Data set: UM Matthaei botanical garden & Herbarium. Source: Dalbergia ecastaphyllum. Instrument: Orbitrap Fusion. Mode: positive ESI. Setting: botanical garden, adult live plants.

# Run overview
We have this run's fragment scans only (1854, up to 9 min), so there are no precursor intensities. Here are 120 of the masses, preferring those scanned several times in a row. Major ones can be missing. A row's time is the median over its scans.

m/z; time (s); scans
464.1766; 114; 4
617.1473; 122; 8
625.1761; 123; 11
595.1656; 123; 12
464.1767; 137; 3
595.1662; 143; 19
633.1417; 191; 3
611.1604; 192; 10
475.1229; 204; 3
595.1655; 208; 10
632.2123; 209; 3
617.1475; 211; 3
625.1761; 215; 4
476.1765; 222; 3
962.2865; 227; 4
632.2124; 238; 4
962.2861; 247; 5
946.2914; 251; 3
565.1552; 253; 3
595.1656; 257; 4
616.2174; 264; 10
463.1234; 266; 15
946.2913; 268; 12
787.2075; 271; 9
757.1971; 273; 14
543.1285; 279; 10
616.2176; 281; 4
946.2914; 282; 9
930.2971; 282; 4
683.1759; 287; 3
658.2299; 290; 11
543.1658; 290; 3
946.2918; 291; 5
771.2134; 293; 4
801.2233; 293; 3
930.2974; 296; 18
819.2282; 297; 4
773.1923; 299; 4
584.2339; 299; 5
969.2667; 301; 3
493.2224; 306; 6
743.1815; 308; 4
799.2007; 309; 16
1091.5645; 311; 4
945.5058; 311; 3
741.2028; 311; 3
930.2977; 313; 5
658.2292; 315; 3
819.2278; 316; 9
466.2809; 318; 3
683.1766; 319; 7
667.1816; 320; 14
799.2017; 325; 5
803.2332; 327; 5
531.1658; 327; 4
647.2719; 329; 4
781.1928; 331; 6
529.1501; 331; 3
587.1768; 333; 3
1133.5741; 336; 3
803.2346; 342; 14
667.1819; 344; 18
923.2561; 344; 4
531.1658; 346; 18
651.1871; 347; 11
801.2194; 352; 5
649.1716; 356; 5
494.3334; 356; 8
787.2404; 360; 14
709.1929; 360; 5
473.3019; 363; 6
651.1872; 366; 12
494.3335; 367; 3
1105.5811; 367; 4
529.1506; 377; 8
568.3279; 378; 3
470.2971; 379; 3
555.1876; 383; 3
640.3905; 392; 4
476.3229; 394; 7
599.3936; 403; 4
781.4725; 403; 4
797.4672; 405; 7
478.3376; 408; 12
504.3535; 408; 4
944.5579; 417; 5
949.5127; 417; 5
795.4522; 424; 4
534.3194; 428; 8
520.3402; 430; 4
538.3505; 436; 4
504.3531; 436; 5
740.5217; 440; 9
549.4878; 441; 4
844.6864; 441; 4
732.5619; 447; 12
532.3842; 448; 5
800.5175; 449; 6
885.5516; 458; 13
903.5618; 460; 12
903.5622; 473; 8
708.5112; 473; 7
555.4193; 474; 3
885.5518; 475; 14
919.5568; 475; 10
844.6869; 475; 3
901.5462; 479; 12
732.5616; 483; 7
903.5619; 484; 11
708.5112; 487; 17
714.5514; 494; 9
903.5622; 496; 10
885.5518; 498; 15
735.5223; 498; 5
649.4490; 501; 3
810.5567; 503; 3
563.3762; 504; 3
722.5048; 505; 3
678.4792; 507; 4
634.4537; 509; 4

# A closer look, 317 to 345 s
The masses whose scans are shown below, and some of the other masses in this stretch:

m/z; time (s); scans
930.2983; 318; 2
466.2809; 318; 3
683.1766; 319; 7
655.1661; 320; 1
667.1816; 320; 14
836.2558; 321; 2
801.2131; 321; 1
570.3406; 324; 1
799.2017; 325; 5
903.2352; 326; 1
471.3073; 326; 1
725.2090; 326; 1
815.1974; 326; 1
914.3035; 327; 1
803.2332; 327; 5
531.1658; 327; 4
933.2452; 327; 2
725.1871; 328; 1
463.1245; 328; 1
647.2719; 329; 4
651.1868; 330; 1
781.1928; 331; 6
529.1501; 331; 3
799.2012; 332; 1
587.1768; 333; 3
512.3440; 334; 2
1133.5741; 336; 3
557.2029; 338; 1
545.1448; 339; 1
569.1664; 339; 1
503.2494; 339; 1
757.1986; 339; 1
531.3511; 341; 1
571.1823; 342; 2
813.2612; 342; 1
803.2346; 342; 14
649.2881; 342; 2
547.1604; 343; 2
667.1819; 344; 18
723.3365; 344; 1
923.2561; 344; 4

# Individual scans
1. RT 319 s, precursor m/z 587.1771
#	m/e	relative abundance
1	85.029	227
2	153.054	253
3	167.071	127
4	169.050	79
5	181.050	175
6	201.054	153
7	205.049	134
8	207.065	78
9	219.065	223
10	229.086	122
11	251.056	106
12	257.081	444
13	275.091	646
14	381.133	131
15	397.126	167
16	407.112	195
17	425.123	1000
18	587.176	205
Tentative composition C29H31O13+. A better scan would help confirm this.
Fragment ions:
- m/z 85.029 C4H5O2+
- m/z 153.054 C8H9O3+
- m/z 167.071 C9H11O3+
- m/z 169.050 C8H9O4+
- m/z 181.050 C9H9O4+
- m/z 201.054 C12H9O3+
- m/z 205.049 C11H9O4+
- m/z 207.065 C11H11O4+
- m/z 219.065 C12H11O4+
- m/z 229.086 C14H13O3+
- m/z 251.056 C12H11O6+
- m/z 257.081 C15H13O4+
- m/z 275.091 C15H15O5+
- m/z 381.133 C22H21O6+
- m/z 407.112 C23H19O7+
- m/z 425.123 C23H21O8+
- m/z 587.176 precursor

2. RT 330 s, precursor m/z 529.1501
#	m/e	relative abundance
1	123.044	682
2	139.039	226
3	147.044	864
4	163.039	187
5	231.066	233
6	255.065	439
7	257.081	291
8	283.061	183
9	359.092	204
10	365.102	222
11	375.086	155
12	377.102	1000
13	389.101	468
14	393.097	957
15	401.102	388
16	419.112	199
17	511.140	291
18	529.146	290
Likely formula C30H24O9 ([M+H]+, ion C30H25O9+).
Fragment ions:
- m/z 123.044 C7H7O2+
- m/z 139.039 C7H7O3+
- m/z 147.044 C9H7O2+
- m/z 163.039 C9H7O3+
- m/z 231.066 C13H11O4+
- m/z 255.065 C15H11O4+
- m/z 257.081 C15H13O4+
- m/z 283.061 C16H11O5+
- m/z 359.092 C22H15O5+
- m/z 365.102 C21H17O6+
- m/z 375.086 C22H15O6+
- m/z 377.102 C22H17O6+
- m/z 389.101 C23H17O6+
- m/z 393.097 C22H17O7+
- m/z 401.102 C24H17O6+
- m/z 419.112 C24H19O7+
- m/z 511.140 C30H23O8+ (loss of H2O)
- m/z 529.146 precursor

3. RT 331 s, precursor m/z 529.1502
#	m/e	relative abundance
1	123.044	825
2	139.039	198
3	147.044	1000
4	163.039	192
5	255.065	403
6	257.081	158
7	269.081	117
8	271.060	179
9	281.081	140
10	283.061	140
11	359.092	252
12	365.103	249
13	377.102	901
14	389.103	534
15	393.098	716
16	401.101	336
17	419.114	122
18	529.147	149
Likely formula C30H24O9 ([M+H]+, ion C30H25O9+).
Fragment ions:
- m/z 123.044 C7H7O2+
- m/z 139.039 C7H7O3+
- m/z 147.044 C9H7O2+
- m/z 163.039 C9H7O3+
- m/z 255.065 C15H11O4+
- m/z 257.081 C15H13O4+
- m/z 269.081 C16H13O4+
- m/z 271.060 C15H11O5+
- m/z 281.081 C17H13O4+
- m/z 283.061 C16H11O5+
- m/z 359.092 C22H15O5+
- m/z 365.103 C21H17O6+
- m/z 377.102 C22H17O6+
- m/z 389.103 C23H17O6+
- m/z 393.098 C22H17O7+
- m/z 401.101 C24H17O6+
- m/z 419.114 C24H19O7+
- m/z 529.147 precursor

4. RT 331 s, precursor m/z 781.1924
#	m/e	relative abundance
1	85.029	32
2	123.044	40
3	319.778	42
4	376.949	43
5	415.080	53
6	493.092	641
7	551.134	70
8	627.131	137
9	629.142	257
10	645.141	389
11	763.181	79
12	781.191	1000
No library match. No formula scored well. Mass differences fit H2O to 763.181. Fragments with one fitting formula: 123.044 C7H7O2+.

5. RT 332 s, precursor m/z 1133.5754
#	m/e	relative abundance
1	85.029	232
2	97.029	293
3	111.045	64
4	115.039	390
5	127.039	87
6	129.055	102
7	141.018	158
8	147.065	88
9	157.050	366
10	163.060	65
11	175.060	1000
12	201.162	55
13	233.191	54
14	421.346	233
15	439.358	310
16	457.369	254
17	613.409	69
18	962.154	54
Likely formula C55H88O24 ([M+H]+, ion C55H89O24+). Likely class: Prenol lipids.
Fragment ions:
- m/z 85.029 C4H5O2+
- m/z 97.029 C5H5O2+
- m/z 111.045 C6H7O2+
- m/z 115.039 C5H7O3+
- m/z 127.039 C6H7O3+
- m/z 129.055 C6H9O3+
- m/z 141.018 C6H5O4+
- m/z 147.065 C6H11O4+
- m/z 157.050 C7H9O4+
- m/z 163.060 C6H11O5+
- m/z 175.060 C7H11O5+
- m/z 421.346 C30H45O+
- m/z 439.358 C30H47O2+
- m/z 457.369 C30H49O3+

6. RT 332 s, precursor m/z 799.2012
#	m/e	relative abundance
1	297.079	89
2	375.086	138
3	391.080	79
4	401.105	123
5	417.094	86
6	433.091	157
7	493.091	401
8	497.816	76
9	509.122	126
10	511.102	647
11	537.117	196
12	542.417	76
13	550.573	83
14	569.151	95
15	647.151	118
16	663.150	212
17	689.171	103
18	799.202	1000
Tentative composition C45H35O14+.
Fragment ions:
- m/z 375.086 C22H15O6+
- m/z 433.091 C24H17O8+
- m/z 493.091 C29H17O8+
- m/z 509.122 C30H21O8+
- m/z 511.102 C29H19O9+
- m/z 537.117 C31H21O9+
- m/z 647.151 C44H23O6+
- m/z 663.150 C37H27O12+
- m/z 799.202 precursor

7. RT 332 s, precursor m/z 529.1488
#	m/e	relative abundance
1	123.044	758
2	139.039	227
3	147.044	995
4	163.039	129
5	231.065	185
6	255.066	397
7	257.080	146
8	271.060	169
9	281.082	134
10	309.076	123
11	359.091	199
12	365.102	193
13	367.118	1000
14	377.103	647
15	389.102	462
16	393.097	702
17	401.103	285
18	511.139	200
Tentative composition C30H25O9+.
Fragment ions:
- m/z 123.044 C7H7O2+
- m/z 139.039 C7H7O3+
- m/z 147.044 C9H7O2+
- m/z 163.039 C9H7O3+
- m/z 231.065 C13H11O4+
- m/z 255.066 C15H11O4+
- m/z 257.080 C15H13O4+
- m/z 271.060 C15H11O5+
- m/z 281.082 C17H13O4+
- m/z 309.076 C18H13O5+
- m/z 359.091 C22H15O5+
- m/z 365.102 C21H17O6+
- m/z 367.118 C21H19O6+
- m/z 377.103 C22H17O6+
- m/z 389.102 C23H17O6+
- m/z 393.097 C22H17O7+
- m/z 401.103 C24H17O6+
- m/z 511.139 C30H23O8+ (loss of H2O)

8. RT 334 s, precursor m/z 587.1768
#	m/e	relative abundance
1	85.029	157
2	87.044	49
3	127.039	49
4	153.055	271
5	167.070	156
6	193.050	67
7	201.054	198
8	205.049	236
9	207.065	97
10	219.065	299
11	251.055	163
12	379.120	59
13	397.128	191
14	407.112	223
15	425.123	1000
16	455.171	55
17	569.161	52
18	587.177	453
Tentative composition C29H31O13+. A better scan would help confirm this.
Fragment ions:
- m/z 85.029 C4H5O2+
- m/z 87.044 C4H7O2+
- m/z 127.039 C6H7O3+
- m/z 153.055 C8H9O3+
- m/z 167.070 C9H11O3+
- m/z 193.050 C10H9O4+
- m/z 201.054 C12H9O3+
- m/z 205.049 C11H9O4+
- m/z 207.065 C11H11O4+
- m/z 219.065 C12H11O4+
- m/z 251.055 C12H11O6+
- m/z 397.128 C22H21O7+
- m/z 407.112 C23H19O7+
- m/z 425.123 C23H21O8+
- m/z 455.171 C25H27O8+
- m/z 587.177 precursor
Candidates for C29H30O13 [M+H]+, with the chance of each:
- COc1cc(-c2c(C)cc(O)cc2OC2OC(COC(=O)C=Cc3ccc(O)c(OC)c3)C(O)C(O)C2O)oc(=O)c1: 12%
- COc1cc(-c2c(C)cc(O)cc2OC2OC(CO)C(O)C(O)C2OC(=O)C=Cc2ccc(O)c(OC)c2)oc(=O)c1 (in silico): 7%
- none of these: 81%

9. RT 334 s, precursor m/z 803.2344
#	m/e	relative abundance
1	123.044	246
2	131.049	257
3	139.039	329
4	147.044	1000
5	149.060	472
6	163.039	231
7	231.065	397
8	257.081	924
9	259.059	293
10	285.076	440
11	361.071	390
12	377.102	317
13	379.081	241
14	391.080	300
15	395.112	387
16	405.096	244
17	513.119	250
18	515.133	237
Likely formula C45H38O14 ([M+H]+, ion C45H39O14+).
Fragment ions:
- m/z 123.044 C7H7O2+
- m/z 131.049 C9H7O+
- m/z 139.039 C7H7O3+
- m/z 147.044 C9H7O2+
- m/z 149.060 C9H9O2+
- m/z 163.039 C9H7O3+
- m/z 231.065 C13H11O4+
- m/z 257.081 C15H13O4+
- m/z 259.059 C14H11O5+
- m/z 285.076 C16H13O5+
- m/z 361.071 C21H13O6+
- m/z 377.102 C22H17O6+
- m/z 379.081 C21H15O7+
- m/z 391.080 C22H15O7+
- m/z 395.112 C22H19O7+
- m/z 405.096 C23H17O7+
- m/z 513.119 C29H21O9+
- m/z 515.133 C29H23O9+

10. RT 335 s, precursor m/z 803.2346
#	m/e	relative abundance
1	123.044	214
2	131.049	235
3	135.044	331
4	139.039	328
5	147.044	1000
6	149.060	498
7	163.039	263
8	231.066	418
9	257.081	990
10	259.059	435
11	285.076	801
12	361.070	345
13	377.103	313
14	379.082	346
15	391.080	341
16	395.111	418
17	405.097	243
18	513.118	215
Likely formula C45H38O14 ([M+H]+, ion C45H39O14+).
Fragment ions:
- m/z 123.044 C7H7O2+
- m/z 131.049 C9H7O+
- m/z 135.044 C8H7O2+
- m/z 139.039 C7H7O3+
- m/z 147.044 C9H7O2+
- m/z 149.060 C9H9O2+
- m/z 163.039 C9H7O3+
- m/z 231.066 C13H11O4+
- m/z 257.081 C15H13O4+
- m/z 259.059 C14H11O5+
- m/z 285.076 C16H13O5+
- m/z 361.070 C21H13O6+
- m/z 377.103 C22H17O6+
- m/z 379.082 C21H15O7+
- m/z 391.080 C22H15O7+
- m/z 405.097 C23H17O7+
- m/z 513.118 C29H21O9+

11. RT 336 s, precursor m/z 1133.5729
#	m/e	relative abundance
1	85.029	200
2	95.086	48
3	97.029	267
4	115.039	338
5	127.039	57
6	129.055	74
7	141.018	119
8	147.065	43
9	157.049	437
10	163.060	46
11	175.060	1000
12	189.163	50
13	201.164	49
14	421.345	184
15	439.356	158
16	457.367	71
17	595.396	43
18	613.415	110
Likely formula C55H88O24 ([M+H]+, ion C55H89O24+). Likely class: Prenol lipids.
Fragment ions:
- m/z 85.029 C4H5O2+
- m/z 95.086 C7H11+
- m/z 97.029 C5H5O2+
- m/z 115.039 C5H7O3+
- m/z 127.039 C6H7O3+
- m/z 129.055 C6H9O3+
- m/z 141.018 C6H5O4+
- m/z 147.065 C6H11O4+
- m/z 157.049 C7H9O4+
- m/z 163.060 C6H11O5+
- m/z 175.060 C7H11O5+
- m/z 189.163 C14H21+
- m/z 201.164 C15H21+
- m/z 457.367 C30H49O3+

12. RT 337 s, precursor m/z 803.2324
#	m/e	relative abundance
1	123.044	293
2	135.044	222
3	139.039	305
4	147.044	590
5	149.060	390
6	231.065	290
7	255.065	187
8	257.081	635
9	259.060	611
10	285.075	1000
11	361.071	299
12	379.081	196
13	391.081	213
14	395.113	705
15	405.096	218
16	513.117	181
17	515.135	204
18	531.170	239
Likely formula C45H38O14 ([M+H]+, ion C45H39O14+).
Fragment ions:
- m/z 123.044 C7H7O2+
- m/z 135.044 C8H7O2+
- m/z 139.039 C7H7O3+
- m/z 147.044 C9H7O2+
- m/z 149.060 C9H9O2+
- m/z 231.065 C13H11O4+
- m/z 255.065 C15H11O4+
- m/z 257.081 C15H13O4+
- m/z 259.060 C14H11O5+
- m/z 285.075 C16H13O5+
- m/z 361.071 C21H13O6+
- m/z 379.081 C21H15O7+
- m/z 391.081 C22H15O7+
- m/z 395.113 C22H19O7+
- m/z 405.096 C23H17O7+
- m/z 513.117 C29H21O9+
- m/z 515.135 C29H23O9+

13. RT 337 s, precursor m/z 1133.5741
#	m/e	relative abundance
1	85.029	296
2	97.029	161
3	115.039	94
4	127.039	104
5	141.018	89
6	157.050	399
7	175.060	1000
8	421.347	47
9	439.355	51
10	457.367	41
Ion formula C55H89O24+; adduct and structure open. Likely class: Prenol lipids.
Fragment ions:
- m/z 85.029 C4H5O2+
- m/z 97.029 C5H5O2+
- m/z 115.039 C5H7O3+
- m/z 127.039 C6H7O3+
- m/z 141.018 C6H5O4+
- m/z 157.050 C7H9O4+
- m/z 175.060 C7H11O5+
- m/z 421.347 C30H45O+
- m/z 457.367 C30H49O3+

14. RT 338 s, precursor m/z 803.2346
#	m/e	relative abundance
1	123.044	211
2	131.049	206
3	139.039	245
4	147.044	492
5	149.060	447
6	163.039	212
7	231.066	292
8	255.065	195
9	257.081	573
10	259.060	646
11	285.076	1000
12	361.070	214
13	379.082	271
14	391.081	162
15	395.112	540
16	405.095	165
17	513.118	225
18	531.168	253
Likely formula C45H38O14 ([M+H]+, ion C45H39O14+).
Fragment ions:
- m/z 123.044 C7H7O2+
- m/z 131.049 C9H7O+
- m/z 139.039 C7H7O3+
- m/z 147.044 C9H7O2+
- m/z 149.060 C9H9O2+
- m/z 163.039 C9H7O3+
- m/z 231.066 C13H11O4+
- m/z 255.065 C15H11O4+
- m/z 257.081 C15H13O4+
- m/z 259.060 C14H11O5+
- m/z 285.076 C16H13O5+
- m/z 361.070 C21H13O6+
- m/z 379.082 C21H15O7+
- m/z 391.081 C22H15O7+
- m/z 395.112 C22H19O7+
- m/z 513.118 C29H21O9+

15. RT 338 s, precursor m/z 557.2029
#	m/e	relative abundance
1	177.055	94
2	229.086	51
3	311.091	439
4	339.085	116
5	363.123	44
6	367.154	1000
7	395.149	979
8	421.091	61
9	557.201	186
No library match. Formula candidates: C30H29N4O7+ 0.15.

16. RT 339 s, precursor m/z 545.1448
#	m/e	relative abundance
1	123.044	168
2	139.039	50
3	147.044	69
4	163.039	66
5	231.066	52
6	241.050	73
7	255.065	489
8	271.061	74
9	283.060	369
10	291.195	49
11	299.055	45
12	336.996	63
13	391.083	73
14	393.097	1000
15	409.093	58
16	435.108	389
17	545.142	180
Tentative composition C30H25O10+. Likely class: Flavonoids.
Fragment ions:
- m/z 123.044 C7H7O2+
- m/z 139.039 C7H7O3+
- m/z 147.044 C9H7O2+
- m/z 163.039 C9H7O3+
- m/z 231.066 C13H11O4+
- m/z 241.050 C14H9O4+
- m/z 255.065 C15H11O4+
- m/z 271.061 C15H11O5+
- m/z 283.060 C16H11O5+
- m/z 299.055 C16H11O6+
- m/z 393.097 C22H17O7+
- m/z 409.093 C22H17O8+
- m/z 435.108 C24H19O8+
- m/z 545.142 precursor

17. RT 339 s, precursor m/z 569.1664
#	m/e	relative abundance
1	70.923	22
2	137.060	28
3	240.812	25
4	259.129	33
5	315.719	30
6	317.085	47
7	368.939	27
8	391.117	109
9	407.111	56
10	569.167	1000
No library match. Formula candidates: C30H25N4O8+ 0.08. Fragments with one fitting formula: 137.060 C8H9O2+.

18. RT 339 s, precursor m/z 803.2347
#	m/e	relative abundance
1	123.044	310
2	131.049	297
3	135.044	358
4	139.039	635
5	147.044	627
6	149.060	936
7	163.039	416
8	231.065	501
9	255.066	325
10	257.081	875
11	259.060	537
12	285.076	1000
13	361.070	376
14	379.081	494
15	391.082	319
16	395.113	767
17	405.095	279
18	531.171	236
Likely formula C45H38O14 ([M+H]+, ion C45H39O14+).
Fragment ions:
- m/z 123.044 C7H7O2+
- m/z 131.049 C9H7O+
- m/z 135.044 C8H7O2+
- m/z 139.039 C7H7O3+
- m/z 147.044 C9H7O2+
- m/z 149.060 C9H9O2+
- m/z 163.039 C9H7O3+
- m/z 231.065 C13H11O4+
- m/z 255.066 C15H11O4+
- m/z 257.081 C15H13O4+
- m/z 259.060 C14H11O5+
- m/z 285.076 C16H13O5+
- m/z 361.070 C21H13O6+
- m/z 379.081 C21H15O7+
- m/z 391.082 C22H15O7+
- m/z 395.113 C22H19O7+

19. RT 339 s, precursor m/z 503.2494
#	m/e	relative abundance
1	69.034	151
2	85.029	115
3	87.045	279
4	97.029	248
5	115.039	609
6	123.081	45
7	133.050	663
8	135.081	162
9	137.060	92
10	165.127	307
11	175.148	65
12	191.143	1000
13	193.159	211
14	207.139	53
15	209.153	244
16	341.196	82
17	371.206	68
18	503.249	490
Tentative composition C24H39O11+.
Fragment ions:
- m/z 69.034 C4H5O+
- m/z 85.029 C4H5O2+
- m/z 87.045 C4H7O2+
- m/z 97.029 C5H5O2+
- m/z 115.039 C5H7O3+
- m/z 123.081 C8H11O+
- m/z 133.050 C5H9O4+
- m/z 135.081 C9H11O+
- m/z 137.060 C8H9O2+
- m/z 165.127 C11H17O+
- m/z 175.148 C13H19+
- m/z 191.143 C13H19O+
- m/z 193.159 C13H21O+
- m/z 207.139 C13H19O2+
- m/z 209.153 C13H21O2+
- m/z 341.196 C18H29O6+
- m/z 371.206 C19H31O7+
- m/z 503.249 precursor

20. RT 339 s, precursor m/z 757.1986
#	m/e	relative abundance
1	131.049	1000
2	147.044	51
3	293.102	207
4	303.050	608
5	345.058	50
Tentative composition C36H37O18+.
Fragment ions:
- m/z 131.049 C9H7O+
- m/z 147.044 C9H7O2+
- m/z 293.102 C15H17O6+
- m/z 303.050 C15H11O7+

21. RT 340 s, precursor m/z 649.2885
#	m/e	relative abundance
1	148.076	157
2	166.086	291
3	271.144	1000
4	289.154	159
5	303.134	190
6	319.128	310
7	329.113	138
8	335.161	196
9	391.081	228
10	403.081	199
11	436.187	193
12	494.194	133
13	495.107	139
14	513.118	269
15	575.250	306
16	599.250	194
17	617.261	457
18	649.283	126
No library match. No formula scored well. Mass differences fit CH4O to 617.261. Fragments with one fitting formula: 166.086 C9H12NO2+.

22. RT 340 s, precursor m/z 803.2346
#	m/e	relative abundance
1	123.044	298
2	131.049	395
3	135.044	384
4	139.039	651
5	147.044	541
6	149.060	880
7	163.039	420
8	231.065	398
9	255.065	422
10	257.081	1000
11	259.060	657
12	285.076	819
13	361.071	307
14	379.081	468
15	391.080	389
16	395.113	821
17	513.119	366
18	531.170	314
Likely formula C45H38O14 ([M+H]+, ion C45H39O14+).
Fragment ions:
- m/z 123.044 C7H7O2+
- m/z 131.049 C9H7O+
- m/z 135.044 C8H7O2+
- m/z 139.039 C7H7O3+
- m/z 147.044 C9H7O2+
- m/z 149.060 C9H9O2+
- m/z 163.039 C9H7O3+
- m/z 231.065 C13H11O4+
- m/z 255.065 C15H11O4+
- m/z 257.081 C15H13O4+
- m/z 259.060 C14H11O5+
- m/z 285.076 C16H13O5+
- m/z 361.071 C21H13O6+
- m/z 379.081 C21H15O7+
- m/z 391.080 C22H15O7+
- m/z 395.113 C22H19O7+
- m/z 513.119 C29H21O9+

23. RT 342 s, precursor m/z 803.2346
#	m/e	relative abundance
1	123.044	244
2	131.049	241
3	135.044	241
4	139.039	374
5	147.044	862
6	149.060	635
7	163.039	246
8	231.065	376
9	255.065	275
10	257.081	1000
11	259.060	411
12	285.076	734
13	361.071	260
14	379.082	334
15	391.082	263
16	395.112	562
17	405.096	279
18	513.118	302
Likely formula C45H38O14 ([M+H]+, ion C45H39O14+).
Fragment ions:
- m/z 123.044 C7H7O2+
- m/z 131.049 C9H7O+
- m/z 135.044 C8H7O2+
- m/z 139.039 C7H7O3+
- m/z 147.044 C9H7O2+
- m/z 149.060 C9H9O2+
- m/z 163.039 C9H7O3+
- m/z 231.065 C13H11O4+
- m/z 255.065 C15H11O4+
- m/z 257.081 C15H13O4+
- m/z 259.060 C14H11O5+
- m/z 285.076 C16H13O5+
- m/z 361.071 C21H13O6+
- m/z 379.082 C21H15O7+
- m/z 391.082 C22H15O7+
- m/z 395.112 C22H19O7+
- m/z 405.096 C23H17O7+
- m/z 513.118 C29H21O9+

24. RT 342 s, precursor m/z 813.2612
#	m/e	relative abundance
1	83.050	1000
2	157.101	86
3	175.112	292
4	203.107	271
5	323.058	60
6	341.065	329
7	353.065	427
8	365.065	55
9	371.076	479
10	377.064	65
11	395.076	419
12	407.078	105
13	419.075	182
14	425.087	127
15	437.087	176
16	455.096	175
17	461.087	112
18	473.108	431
Likely formula C40H44O18 ([M+H]+, ion C40H45O18+). Likely class: Flavonoids. A better scan would help confirm this.
Fragment ions:
- m/z 83.050 C5H7O+
- m/z 157.101 C12H13+
- m/z 175.112 C12H15O+
- m/z 203.107 C13H15O2+
- m/z 341.065 C18H13O7+
- m/z 353.065 C19H13O7+
- m/z 365.065 C20H13O7+
- m/z 371.076 C19H15O8+
- m/z 395.076 C21H15O8+
- m/z 419.075 C23H15O8+
- m/z 425.087 C22H17O9+
- m/z 437.087 C23H17O9+
- m/z 461.087 C25H17O9+
- m/z 473.108 C23H21O11+

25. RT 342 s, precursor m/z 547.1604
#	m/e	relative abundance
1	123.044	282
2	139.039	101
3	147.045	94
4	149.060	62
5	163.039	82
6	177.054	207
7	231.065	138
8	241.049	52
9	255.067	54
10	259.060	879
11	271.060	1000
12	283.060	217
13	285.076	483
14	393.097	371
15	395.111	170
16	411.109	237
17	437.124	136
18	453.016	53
Likely formula C30H26O10 ([M+H]+, ion C30H27O10+). Likely class: Flavonoids.
Fragment ions:
- m/z 123.044 C7H7O2+
- m/z 139.039 C7H7O3+
- m/z 147.045 C9H7O2+
- m/z 149.060 C9H9O2+
- m/z 163.039 C9H7O3+
- m/z 177.054 C10H9O3+
- m/z 231.065 C13H11O4+
- m/z 241.049 C14H9O4+
- m/z 259.060 C14H11O5+
- m/z 271.060 C15H11O5+
- m/z 283.060 C16H11O5+
- m/z 285.076 C16H13O5+
- m/z 393.097 C22H17O7+
- m/z 437.124 C24H21O8+

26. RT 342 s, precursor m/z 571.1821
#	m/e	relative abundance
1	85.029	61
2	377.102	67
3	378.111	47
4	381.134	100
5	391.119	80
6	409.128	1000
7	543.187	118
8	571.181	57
Formula C29H30O12 ([M+H]+), rings plus double bonds: 15. No structure assigned.
Fragment ions:
- m/z 85.029 C4H5O2+
- m/z 377.102 C22H17O6+
- m/z 381.134 C22H21O6+
- m/z 391.119 C23H19O6+
- m/z 409.128 C23H21O7+
- m/z 543.187 C28H31O11+ (loss of CO)
- m/z 571.181 precursor

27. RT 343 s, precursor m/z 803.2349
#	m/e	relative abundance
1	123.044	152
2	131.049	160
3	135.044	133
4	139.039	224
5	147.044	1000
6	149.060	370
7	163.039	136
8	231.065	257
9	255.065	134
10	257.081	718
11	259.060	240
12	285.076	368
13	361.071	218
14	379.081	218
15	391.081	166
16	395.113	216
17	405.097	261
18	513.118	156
Likely formula C45H38O14 ([M+H]+, ion C45H39O14+).
Fragment ions:
- m/z 123.044 C7H7O2+
- m/z 131.049 C9H7O+
- m/z 135.044 C8H7O2+
- m/z 139.039 C7H7O3+
- m/z 147.044 C9H7O2+
- m/z 149.060 C9H9O2+
- m/z 163.039 C9H7O3+
- m/z 231.065 C13H11O4+
- m/z 255.065 C15H11O4+
- m/z 257.081 C15H13O4+
- m/z 259.060 C14H11O5+
- m/z 285.076 C16H13O5+
- m/z 361.071 C21H13O6+
- m/z 379.081 C21H15O7+
- m/z 391.081 C22H15O7+
- m/z 395.113 C22H19O7+
- m/z 405.097 C23H17O7+
- m/z 513.118 C29H21O9+

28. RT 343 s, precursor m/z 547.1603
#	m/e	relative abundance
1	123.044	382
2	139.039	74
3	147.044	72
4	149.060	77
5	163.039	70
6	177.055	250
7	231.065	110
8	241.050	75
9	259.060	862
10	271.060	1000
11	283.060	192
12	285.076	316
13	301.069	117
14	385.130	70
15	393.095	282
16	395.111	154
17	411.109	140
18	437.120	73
Likely formula C30H26O10 ([M+H]+, ion C30H27O10+). Likely class: Flavonoids.
Fragment ions:
- m/z 123.044 C7H7O2+
- m/z 139.039 C7H7O3+
- m/z 147.044 C9H7O2+
- m/z 149.060 C9H9O2+
- m/z 163.039 C9H7O3+
- m/z 177.055 C10H9O3+
- m/z 231.065 C13H11O4+
- m/z 241.050 C14H9O4+
- m/z 259.060 C14H11O5+
- m/z 271.060 C15H11O5+
- m/z 283.060 C16H11O5+
- m/z 285.076 C16H13O5+
- m/z 411.109 C22H19O8+

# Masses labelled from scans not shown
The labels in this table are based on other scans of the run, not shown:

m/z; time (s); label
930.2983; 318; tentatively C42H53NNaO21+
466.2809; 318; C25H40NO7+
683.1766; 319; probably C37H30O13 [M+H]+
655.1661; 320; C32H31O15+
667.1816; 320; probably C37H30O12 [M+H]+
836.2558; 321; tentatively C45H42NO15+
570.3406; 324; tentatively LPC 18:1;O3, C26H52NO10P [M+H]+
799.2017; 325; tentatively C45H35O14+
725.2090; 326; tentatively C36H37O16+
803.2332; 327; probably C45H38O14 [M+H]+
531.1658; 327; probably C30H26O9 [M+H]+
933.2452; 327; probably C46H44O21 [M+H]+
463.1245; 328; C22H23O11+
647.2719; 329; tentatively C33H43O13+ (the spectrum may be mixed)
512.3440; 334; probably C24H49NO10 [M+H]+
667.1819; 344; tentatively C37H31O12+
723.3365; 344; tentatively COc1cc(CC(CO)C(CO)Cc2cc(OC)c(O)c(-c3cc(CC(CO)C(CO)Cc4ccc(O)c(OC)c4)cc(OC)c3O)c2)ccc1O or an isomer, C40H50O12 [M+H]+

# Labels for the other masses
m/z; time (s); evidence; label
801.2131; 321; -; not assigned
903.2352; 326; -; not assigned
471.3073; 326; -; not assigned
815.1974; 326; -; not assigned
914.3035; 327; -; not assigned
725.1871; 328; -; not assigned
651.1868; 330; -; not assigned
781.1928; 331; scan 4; not assigned
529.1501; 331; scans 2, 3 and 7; probably C30H24O9 [M+H]+
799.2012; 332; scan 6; tentatively C45H35O14+
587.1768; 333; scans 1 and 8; tentatively C29H31O13+
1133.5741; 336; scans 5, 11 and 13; probably C55H88O24 [M+H]+
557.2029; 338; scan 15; not assigned
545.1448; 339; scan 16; tentatively C30H25O10+
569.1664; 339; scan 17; not assigned
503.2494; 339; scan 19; tentatively C24H39O11+
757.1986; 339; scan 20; tentatively C36H37O18+
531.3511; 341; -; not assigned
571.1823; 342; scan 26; probably C29H30O12 [M+H]+
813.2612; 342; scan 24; probably C40H44O18 [M+H]+
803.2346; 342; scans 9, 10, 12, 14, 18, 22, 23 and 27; probably C45H38O14 [M+H]+
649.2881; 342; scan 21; not assigned
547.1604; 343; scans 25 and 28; probably C30H26O10 [M+H]+
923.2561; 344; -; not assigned